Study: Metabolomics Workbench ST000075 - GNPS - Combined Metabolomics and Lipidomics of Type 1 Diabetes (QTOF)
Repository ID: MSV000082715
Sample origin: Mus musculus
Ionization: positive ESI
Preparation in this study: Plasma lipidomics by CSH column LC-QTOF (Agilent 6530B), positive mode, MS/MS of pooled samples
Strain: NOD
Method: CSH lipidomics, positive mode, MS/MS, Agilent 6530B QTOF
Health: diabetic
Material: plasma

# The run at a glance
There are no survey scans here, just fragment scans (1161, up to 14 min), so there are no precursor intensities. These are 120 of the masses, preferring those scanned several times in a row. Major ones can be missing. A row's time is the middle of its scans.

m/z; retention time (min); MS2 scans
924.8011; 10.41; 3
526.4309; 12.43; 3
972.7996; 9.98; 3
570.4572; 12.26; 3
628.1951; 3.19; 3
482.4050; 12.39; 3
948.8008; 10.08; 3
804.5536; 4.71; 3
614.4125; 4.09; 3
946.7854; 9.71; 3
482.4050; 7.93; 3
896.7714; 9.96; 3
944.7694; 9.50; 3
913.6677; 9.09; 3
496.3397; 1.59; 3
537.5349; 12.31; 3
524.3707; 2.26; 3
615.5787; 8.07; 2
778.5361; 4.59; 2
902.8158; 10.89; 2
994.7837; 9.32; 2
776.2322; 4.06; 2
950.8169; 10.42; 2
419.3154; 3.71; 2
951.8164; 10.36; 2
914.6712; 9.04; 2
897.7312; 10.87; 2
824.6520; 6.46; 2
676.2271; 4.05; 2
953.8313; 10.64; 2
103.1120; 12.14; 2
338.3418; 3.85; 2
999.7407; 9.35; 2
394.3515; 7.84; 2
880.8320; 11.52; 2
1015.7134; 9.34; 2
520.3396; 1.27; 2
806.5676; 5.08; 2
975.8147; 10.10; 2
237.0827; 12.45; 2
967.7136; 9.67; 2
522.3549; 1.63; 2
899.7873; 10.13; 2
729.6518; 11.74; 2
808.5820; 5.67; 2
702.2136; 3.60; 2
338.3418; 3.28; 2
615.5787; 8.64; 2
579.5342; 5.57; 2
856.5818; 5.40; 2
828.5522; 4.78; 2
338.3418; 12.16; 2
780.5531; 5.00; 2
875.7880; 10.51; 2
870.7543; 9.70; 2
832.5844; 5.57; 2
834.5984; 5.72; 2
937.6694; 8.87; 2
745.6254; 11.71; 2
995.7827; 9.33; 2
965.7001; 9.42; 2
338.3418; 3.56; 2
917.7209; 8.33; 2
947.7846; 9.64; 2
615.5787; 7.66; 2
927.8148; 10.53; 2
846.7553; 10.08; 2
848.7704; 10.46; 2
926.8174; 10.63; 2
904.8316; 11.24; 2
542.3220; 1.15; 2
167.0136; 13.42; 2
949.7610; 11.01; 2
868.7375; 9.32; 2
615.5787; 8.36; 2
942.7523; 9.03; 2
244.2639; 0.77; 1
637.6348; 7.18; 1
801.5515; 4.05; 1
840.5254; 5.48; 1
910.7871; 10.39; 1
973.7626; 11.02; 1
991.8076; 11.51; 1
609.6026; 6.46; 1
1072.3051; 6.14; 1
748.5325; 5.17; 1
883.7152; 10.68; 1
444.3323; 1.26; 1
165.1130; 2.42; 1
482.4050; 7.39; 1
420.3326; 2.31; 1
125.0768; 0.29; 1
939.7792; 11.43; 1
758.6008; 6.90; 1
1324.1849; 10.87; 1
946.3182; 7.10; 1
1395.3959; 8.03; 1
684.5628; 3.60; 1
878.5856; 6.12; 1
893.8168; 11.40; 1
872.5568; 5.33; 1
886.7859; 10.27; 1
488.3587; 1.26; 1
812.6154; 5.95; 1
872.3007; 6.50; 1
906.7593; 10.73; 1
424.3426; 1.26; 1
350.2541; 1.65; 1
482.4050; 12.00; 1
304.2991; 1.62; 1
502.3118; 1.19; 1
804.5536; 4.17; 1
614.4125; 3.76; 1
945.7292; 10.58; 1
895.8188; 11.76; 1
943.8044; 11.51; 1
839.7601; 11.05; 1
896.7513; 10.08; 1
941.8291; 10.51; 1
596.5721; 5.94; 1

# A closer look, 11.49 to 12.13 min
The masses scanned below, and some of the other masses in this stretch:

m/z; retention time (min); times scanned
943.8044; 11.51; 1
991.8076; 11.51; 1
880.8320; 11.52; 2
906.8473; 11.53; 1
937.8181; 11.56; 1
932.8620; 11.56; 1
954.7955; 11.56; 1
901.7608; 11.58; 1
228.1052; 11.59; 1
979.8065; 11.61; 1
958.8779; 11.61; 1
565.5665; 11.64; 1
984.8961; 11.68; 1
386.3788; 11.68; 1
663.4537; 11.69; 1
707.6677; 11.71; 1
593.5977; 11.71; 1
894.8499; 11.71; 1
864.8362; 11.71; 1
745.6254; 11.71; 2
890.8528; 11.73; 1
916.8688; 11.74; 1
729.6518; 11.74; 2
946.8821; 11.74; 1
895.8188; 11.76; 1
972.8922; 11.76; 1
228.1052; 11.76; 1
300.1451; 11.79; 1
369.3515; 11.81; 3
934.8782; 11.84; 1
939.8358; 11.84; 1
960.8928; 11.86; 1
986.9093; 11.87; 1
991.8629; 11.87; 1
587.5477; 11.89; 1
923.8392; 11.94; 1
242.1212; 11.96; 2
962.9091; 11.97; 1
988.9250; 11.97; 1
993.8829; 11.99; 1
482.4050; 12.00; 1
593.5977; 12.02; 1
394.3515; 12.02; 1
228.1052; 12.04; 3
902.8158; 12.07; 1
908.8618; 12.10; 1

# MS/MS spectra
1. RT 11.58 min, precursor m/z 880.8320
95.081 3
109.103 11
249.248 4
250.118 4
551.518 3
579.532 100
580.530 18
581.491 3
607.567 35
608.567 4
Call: Lipid: TG 52:0 (C55H106O6, [M+NH4]+). Only the total of carbons and double bonds is known.
Assigned peaks:
- 607.567: C39H75O4+
- 580.530: C36H70NO4+
- 579.532: C37H71O4+

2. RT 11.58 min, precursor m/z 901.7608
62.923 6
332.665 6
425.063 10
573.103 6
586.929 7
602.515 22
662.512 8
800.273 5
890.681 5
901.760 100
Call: Comes out with scan 1, and together they fit one molecule, C55H106O6, as [M+NH4]+ there and [M+K]+ here. So this ion is probably C55H106KO6+.

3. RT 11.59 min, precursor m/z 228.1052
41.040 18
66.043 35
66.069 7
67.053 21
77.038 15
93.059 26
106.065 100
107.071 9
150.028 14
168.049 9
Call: Best ion formula, uncertain: C11H18NO2S+. (p = 0.77).
Assigned peaks:
- 106.065: C7H8N+
- 77.038: C6H5+
- 67.053: C5H7+
- 41.040: C3H5+

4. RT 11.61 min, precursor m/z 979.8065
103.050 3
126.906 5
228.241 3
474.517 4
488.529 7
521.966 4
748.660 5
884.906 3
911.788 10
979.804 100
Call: Best ion formula, uncertain: C61H112KO6+. This ion alone may not settle the call.

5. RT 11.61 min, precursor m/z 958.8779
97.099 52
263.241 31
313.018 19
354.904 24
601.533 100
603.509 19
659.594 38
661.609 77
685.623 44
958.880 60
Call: Ion formula C61H116NO6+; adduct and structure open.

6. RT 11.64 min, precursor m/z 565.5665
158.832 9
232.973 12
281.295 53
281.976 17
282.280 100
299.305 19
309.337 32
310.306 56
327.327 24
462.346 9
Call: Ion formula C36H73N2O2+; adduct and structure open. (p = 0.91).
Assigned peaks:
- 327.327: C21H43O2+
- 299.305: C18H39N2O+
- 282.280: C18H36NO+
- 281.295: C18H37N2+
Chance of each structure for C36H72N2O2 [M+H]+:
- N-[2-(hexadecanoylamino)ethyl]octadecanamide, CCCCCCCCCCCCCCCCCC(=O)NCCNC(=O)CCCCCCCCCCCCCCC: 0.21
- not listed: 0.79

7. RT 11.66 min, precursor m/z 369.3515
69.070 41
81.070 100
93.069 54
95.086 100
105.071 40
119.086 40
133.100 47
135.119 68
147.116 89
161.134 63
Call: Best ion formula, uncertain: C27H45+. A better scan would help confirm this. (p = 0.73).
Assigned peaks:
- 147.116: C11H15+
- 119.086: C9H11+
- 95.086: C7H11+
- 93.069: C7H9+
- 81.070: C6H9+
- 69.070: C5H9+
Chance of each structure:
- Cholesterol, CC(C)CCCC(C)C1CCC2C3CC=C4CC(O)CCC4(C)C3CCC12C as [M+H-H2O]+: 0.16
- CC1=CC2=CCC3C4CCC(C(C)CCCC(C)C)C4CCC3C2(C)CC1 as [M+H]+: 0.03
- not listed: 0.81

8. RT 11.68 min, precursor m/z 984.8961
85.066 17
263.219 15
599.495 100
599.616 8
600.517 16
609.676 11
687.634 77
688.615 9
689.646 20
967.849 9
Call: Ion formula C63H118NO6+; adduct and structure open.

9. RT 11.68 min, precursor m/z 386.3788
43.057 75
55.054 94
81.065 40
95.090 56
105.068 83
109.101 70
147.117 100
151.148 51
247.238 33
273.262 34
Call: Ion formula C27H48N+; adduct and structure open. Much of the strong signal is not assigned to this ion.

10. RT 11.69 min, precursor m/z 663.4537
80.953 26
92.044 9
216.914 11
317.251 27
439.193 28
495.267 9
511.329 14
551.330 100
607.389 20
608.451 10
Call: [M+H]+ of C42H63O4P; a weak lead is Tris(2,4-di-tert-butylphenyl)phosphate, CC(C)(C)c1ccc(OP(=O)(Oc2ccc(C(C)(C)C)cc2C(C)(C)C)Oc2ccc(C(C)(C)C)cc2C(C)(C)C)c(C(C)(C)C)c1 or something close to it. (p = 0.58).
Assigned peaks:
- 607.389: C38H56O4P+
- 551.330: C34H48O4P+
- 495.267: C30H40O4P+
Chance of each structure for C42H63O4P [M+H]+:
- Tris(2,4-di-tert-butylphenyl)phosphate, CC(C)(C)c1ccc(OP(=O)(Oc2ccc(C(C)(C)C)cc2C(C)(C)C)Oc2ccc(C(C)(C)C)cc2C(C)(C)C)c(C(C)(C)C)c1: 0.07
- tris(2,5-ditert-butylphenyl) phosphate, CC(C)(C)c1ccc(C(C)(C)C)c(OP(=O)(Oc2cc(C(C)(C)C)ccc2C(C)(C)C)Oc2cc(C(C)(C)C)ccc2C(C)(C)C)c1: 0.04
- not listed: 0.89

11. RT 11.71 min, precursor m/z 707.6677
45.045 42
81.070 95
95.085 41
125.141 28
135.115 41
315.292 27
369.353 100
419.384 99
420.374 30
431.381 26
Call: Best ion formula, uncertain: C49H87O2+. Much of the strong signal is not assigned to this ion.

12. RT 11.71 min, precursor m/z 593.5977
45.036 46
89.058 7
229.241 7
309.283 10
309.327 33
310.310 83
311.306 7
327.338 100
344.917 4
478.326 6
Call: Likely formula C38H76N2O2 ([M+H]+, ion C38H77N2O2+). A better scan would help confirm this. (p = 0.74).
Assigned peaks:
- 327.338: C20H43N2O+
- 311.306: C19H39N2O+
- 310.310: C20H40NO+
- 309.327: C20H41N2+
Chance of each structure for C38H76N2O2 [M+H]+:
- CCCCCCCCCCCCCCCCCC(=O)NCCNC(=O)CCCCCCCCCCCCCCCCC: 0.31
- CC(C)CCCCCCCCCCCCCCC(=O)NCCNC(=O)CCCCCCCCCCCCCCC(C)C: 0.06
- not listed: 0.63

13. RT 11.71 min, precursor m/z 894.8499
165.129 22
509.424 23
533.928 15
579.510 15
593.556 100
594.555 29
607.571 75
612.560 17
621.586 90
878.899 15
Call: Ion formula C56H112NO6+; adduct and structure open.

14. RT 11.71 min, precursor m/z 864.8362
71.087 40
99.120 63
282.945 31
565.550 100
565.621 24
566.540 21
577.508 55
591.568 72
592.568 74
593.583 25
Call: Best ion formula, uncertain: C55H110NO5+.

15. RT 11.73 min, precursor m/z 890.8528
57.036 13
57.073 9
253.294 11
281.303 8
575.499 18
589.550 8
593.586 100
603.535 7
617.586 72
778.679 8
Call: Best ion formula, uncertain: C57H112NO5+.
Assigned peaks:
- 617.586: C41H77O3+
- 593.586: C39H77O3+

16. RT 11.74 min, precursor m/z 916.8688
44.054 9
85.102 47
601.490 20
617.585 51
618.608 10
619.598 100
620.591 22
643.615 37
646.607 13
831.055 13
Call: Best ion formula, uncertain: C59H114NO5+.

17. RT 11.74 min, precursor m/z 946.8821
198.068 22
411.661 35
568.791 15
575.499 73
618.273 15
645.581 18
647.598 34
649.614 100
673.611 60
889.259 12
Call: Lipid: TG 57:2 (C60H112O6, [M+NH4]+).
Assigned peaks:
- 673.611: C44H81O4+
- 649.614: C42H81O4+
- 647.598: C42H79O4+
- 645.581: C42H77O4+
- 198.068: C13H10O2+•

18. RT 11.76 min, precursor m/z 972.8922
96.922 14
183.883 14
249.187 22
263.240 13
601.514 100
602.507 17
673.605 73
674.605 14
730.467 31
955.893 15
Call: Best ion formula, uncertain: C62H118NO6+.

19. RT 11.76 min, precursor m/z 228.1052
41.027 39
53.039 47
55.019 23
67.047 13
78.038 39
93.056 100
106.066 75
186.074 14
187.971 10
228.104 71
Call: Best ion formula, uncertain: C11H18NO2S+. A better scan would help confirm this.

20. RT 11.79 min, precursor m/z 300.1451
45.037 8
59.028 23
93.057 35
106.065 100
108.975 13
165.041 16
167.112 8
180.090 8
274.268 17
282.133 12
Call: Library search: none. Formula candidates: C14H22NO6+, score 0.51. If right, neutral C14H21NO6, [M+H]+. Under C14H22NO6+: fragment formulas: 282.133 C14H20NO5+, 106.065 C7H8N+.

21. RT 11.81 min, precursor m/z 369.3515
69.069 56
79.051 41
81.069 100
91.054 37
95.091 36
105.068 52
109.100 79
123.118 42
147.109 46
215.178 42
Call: Best ion formula, uncertain: C27H45+. Much of the strong signal is not assigned to this ion.

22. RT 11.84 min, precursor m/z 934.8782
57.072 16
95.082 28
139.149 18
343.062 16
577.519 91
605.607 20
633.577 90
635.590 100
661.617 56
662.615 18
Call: Ion formula C59H116NO6+; adduct and structure open.

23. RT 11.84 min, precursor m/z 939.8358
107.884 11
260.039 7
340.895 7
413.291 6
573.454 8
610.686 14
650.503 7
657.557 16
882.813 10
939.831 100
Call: Ion formula C59H112NaO6+; adduct and structure open. This ion alone may not settle the call.

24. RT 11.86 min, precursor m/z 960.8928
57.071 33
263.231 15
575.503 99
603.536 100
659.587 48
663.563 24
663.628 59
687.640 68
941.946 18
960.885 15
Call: Ion formula C61H118NO6+; adduct and structure open. (p = 0.98). Likely class: Glycerolipids.
Assigned peaks:
- 960.885: precursor
- 663.628: C43H83O4+
- 659.587: C42H77NO4+•
- 603.536: C39H71O4+
- 575.503: C37H67O4+
- 57.071: C4H9+

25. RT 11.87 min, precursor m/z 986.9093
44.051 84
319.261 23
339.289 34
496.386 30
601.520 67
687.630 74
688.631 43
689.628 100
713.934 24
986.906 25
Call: Ion formula C63H120NO6+; adduct and structure open. (p = 0.99). Likely class: Glycerolipids.
Assigned peaks:
- 986.906: precursor
- 689.628: C44H83NO4+•
- 687.630: C45H83O4+
- 601.520: C39H69O4+
- 339.289: C21H39O3+
- 319.261: C21H35O2+

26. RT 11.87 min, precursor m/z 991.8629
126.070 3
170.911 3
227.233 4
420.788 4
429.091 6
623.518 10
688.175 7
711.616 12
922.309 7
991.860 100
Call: Ion formula C63H116NaO6+; adduct and structure open. This ion alone may not settle the call.

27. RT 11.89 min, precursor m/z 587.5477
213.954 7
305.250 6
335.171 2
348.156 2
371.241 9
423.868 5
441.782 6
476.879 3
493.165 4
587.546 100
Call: Ion formula C36H72N2NaO2+; adduct and structure open. This ion alone may not settle the call.

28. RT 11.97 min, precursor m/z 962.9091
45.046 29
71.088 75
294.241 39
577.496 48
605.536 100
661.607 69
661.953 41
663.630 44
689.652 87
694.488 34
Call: Ion formula C61H120NO6+; adduct and structure open.

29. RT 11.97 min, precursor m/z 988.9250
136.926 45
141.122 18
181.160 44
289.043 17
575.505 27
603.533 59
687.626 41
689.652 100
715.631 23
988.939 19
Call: triacylglycerol; TG 60:2; C63H118O6; [M+NH4]+. Sum composition; the individual chains are not resolved.
Assigned peaks:
- 687.626: C45H83O4+
- 603.533: C39H71O4+
- 575.505: C37H67O4+
- 181.160: C12H21O+

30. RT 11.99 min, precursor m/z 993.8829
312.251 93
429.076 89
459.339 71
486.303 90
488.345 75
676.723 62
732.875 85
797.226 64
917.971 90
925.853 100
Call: Comes out with scan 29, and together they fit one molecule, C63H118O6, as [M+NH4]+ there and [M+Na]+ here. The ion is then C63H118NaO6+.

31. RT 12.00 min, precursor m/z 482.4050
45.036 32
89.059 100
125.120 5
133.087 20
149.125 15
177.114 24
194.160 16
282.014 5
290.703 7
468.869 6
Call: Best ion formula, uncertain: C25H56NO7+. The call may need more than this one scan. (p = 0.69).
Chance of each structure for C25H52O7 [M+NH4]+:
- CCCCCCCCCCCCCOCCOCCOCCOCCOCCOCCO: 0.16
- CCCCCCCCCCCC(C)OCCOCCOCCOCCOCCOCCO (in silico): 0.03
- not listed: 0.81

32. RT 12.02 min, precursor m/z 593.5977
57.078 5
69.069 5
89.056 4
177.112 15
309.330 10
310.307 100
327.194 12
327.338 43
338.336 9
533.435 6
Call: Ion formula C38H77N2O2+; adduct and structure open. A better scan would help confirm this.

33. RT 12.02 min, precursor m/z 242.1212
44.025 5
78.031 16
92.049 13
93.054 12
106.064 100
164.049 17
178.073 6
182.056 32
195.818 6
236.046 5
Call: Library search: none. Formula: undetermined. Fragments with one fitting formula: 93.054 C3H9O3+, 92.049 C6H6N+.

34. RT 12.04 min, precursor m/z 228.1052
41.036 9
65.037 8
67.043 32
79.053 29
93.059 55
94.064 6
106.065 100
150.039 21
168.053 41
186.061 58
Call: Ion formula C11H18NO2S+; adduct and structure open. A better scan would help confirm this. Much of the strong signal is not assigned to this ion.

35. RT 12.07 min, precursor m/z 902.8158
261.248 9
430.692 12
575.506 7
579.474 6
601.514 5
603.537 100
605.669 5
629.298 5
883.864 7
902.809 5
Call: Lipid: TG 54:3 (C57H104O6, [M+NH4]+).
Assigned peaks:
- 902.809: precursor
- 603.537: C39H71O4+

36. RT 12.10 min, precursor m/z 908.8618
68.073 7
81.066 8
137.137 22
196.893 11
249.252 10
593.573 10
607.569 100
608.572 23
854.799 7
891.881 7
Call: Lipid: TG 54:0 (C57H110O6, [M+NH4]+). Sum composition; the individual chains are not resolved.

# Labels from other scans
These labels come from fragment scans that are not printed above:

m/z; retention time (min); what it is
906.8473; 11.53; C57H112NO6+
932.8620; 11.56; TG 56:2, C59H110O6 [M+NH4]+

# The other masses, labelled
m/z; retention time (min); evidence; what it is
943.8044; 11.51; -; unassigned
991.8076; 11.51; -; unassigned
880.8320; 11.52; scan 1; TG 52:0, C55H106O6 [M+NH4]+
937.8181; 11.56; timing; probably [M+Na]+ of the molecule that gives 932.8620 (TG 56:2)
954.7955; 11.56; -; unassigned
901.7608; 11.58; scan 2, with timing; probably [M+K]+ of the molecule that gives 880.8320 (TG 52:0)
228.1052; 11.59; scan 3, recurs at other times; tentatively C11H18NO2S+ (perhaps background, or a peak's tail)
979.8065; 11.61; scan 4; tentatively C61H112KO6+
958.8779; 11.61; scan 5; probably C61H116NO6+
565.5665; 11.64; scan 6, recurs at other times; C36H73N2O2+ (perhaps background, or a peak's tail)
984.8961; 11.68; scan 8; probably C63H118NO6+
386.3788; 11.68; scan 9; probably C27H48N+ (the spectrum may be mixed)
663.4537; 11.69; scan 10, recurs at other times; tentatively Tris(2,4-di-tert-butylphenyl)phosphate or an isomer, C42H63O4P [M+H]+, usually a lab contaminant (perhaps background, or a peak's tail)
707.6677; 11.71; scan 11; tentatively C49H87O2+ (the spectrum may be mixed)
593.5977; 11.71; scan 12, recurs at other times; probably C38H76N2O2 [M+H]+ (perhaps background, or a peak's tail)
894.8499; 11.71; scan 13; probably C56H112NO6+
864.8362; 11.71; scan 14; tentatively C55H110NO5+
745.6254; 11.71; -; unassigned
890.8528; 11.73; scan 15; tentatively C57H112NO5+
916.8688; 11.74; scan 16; tentatively C59H114NO5+
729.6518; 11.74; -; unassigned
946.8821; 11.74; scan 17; TG 57:2, C60H112O6 [M+NH4]+
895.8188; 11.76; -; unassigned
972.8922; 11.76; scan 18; tentatively C62H118NO6+
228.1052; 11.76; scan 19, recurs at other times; tentatively C11H18NO2S+ (perhaps background, or a peak's tail)
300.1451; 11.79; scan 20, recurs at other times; unassigned (perhaps background, or a peak's tail)
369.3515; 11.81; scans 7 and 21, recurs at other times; tentatively C27H45+ (perhaps background, or a peak's tail)
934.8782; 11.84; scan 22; probably C59H116NO6+
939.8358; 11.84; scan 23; probably C59H112NaO6+
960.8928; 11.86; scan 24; C61H118NO6+
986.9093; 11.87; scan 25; C63H120NO6+
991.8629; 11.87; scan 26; probably C63H116NaO6+
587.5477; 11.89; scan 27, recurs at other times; probably C36H72N2NaO2+ (perhaps background, or a peak's tail)
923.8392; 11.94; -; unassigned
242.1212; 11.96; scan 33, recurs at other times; unassigned (perhaps background, or a peak's tail)
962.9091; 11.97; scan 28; probably C61H120NO6+
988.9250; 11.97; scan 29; TG 60:2, C63H118O6 [M+NH4]+
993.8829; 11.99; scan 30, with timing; probably [M+Na]+ of the molecule that gives 988.9250 (TG 60:2)
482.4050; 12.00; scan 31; tentatively C25H56NO7+
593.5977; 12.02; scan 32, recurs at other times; probably C38H77N2O2+ (perhaps background, or a peak's tail)
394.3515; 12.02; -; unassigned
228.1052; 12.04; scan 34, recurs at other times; probably C11H18NO2S+ (the spectrum may be mixed) (perhaps background, or a peak's tail)
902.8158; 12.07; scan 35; TG 54:3, C57H104O6 [M+NH4]+
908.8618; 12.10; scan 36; TG 54:0, C57H110O6 [M+NH4]+

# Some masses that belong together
- At 11.52 min, 2 masses probably come from one molecule, TG 52:0 (C55H106O6): 880.8320 [M+NH4]+ and 901.7608 [M+K]+.
- At 11.56 min, 2 masses probably come from one molecule, TG 56:2 (C59H110O6): 932.8620 [M+NH4]+ and 937.8181 [M+Na]+.
- At 11.97 min, 2 masses probably come from one molecule, TG 60:2 (C63H118O6): 988.9250 [M+NH4]+ and 993.8829 [M+Na]+.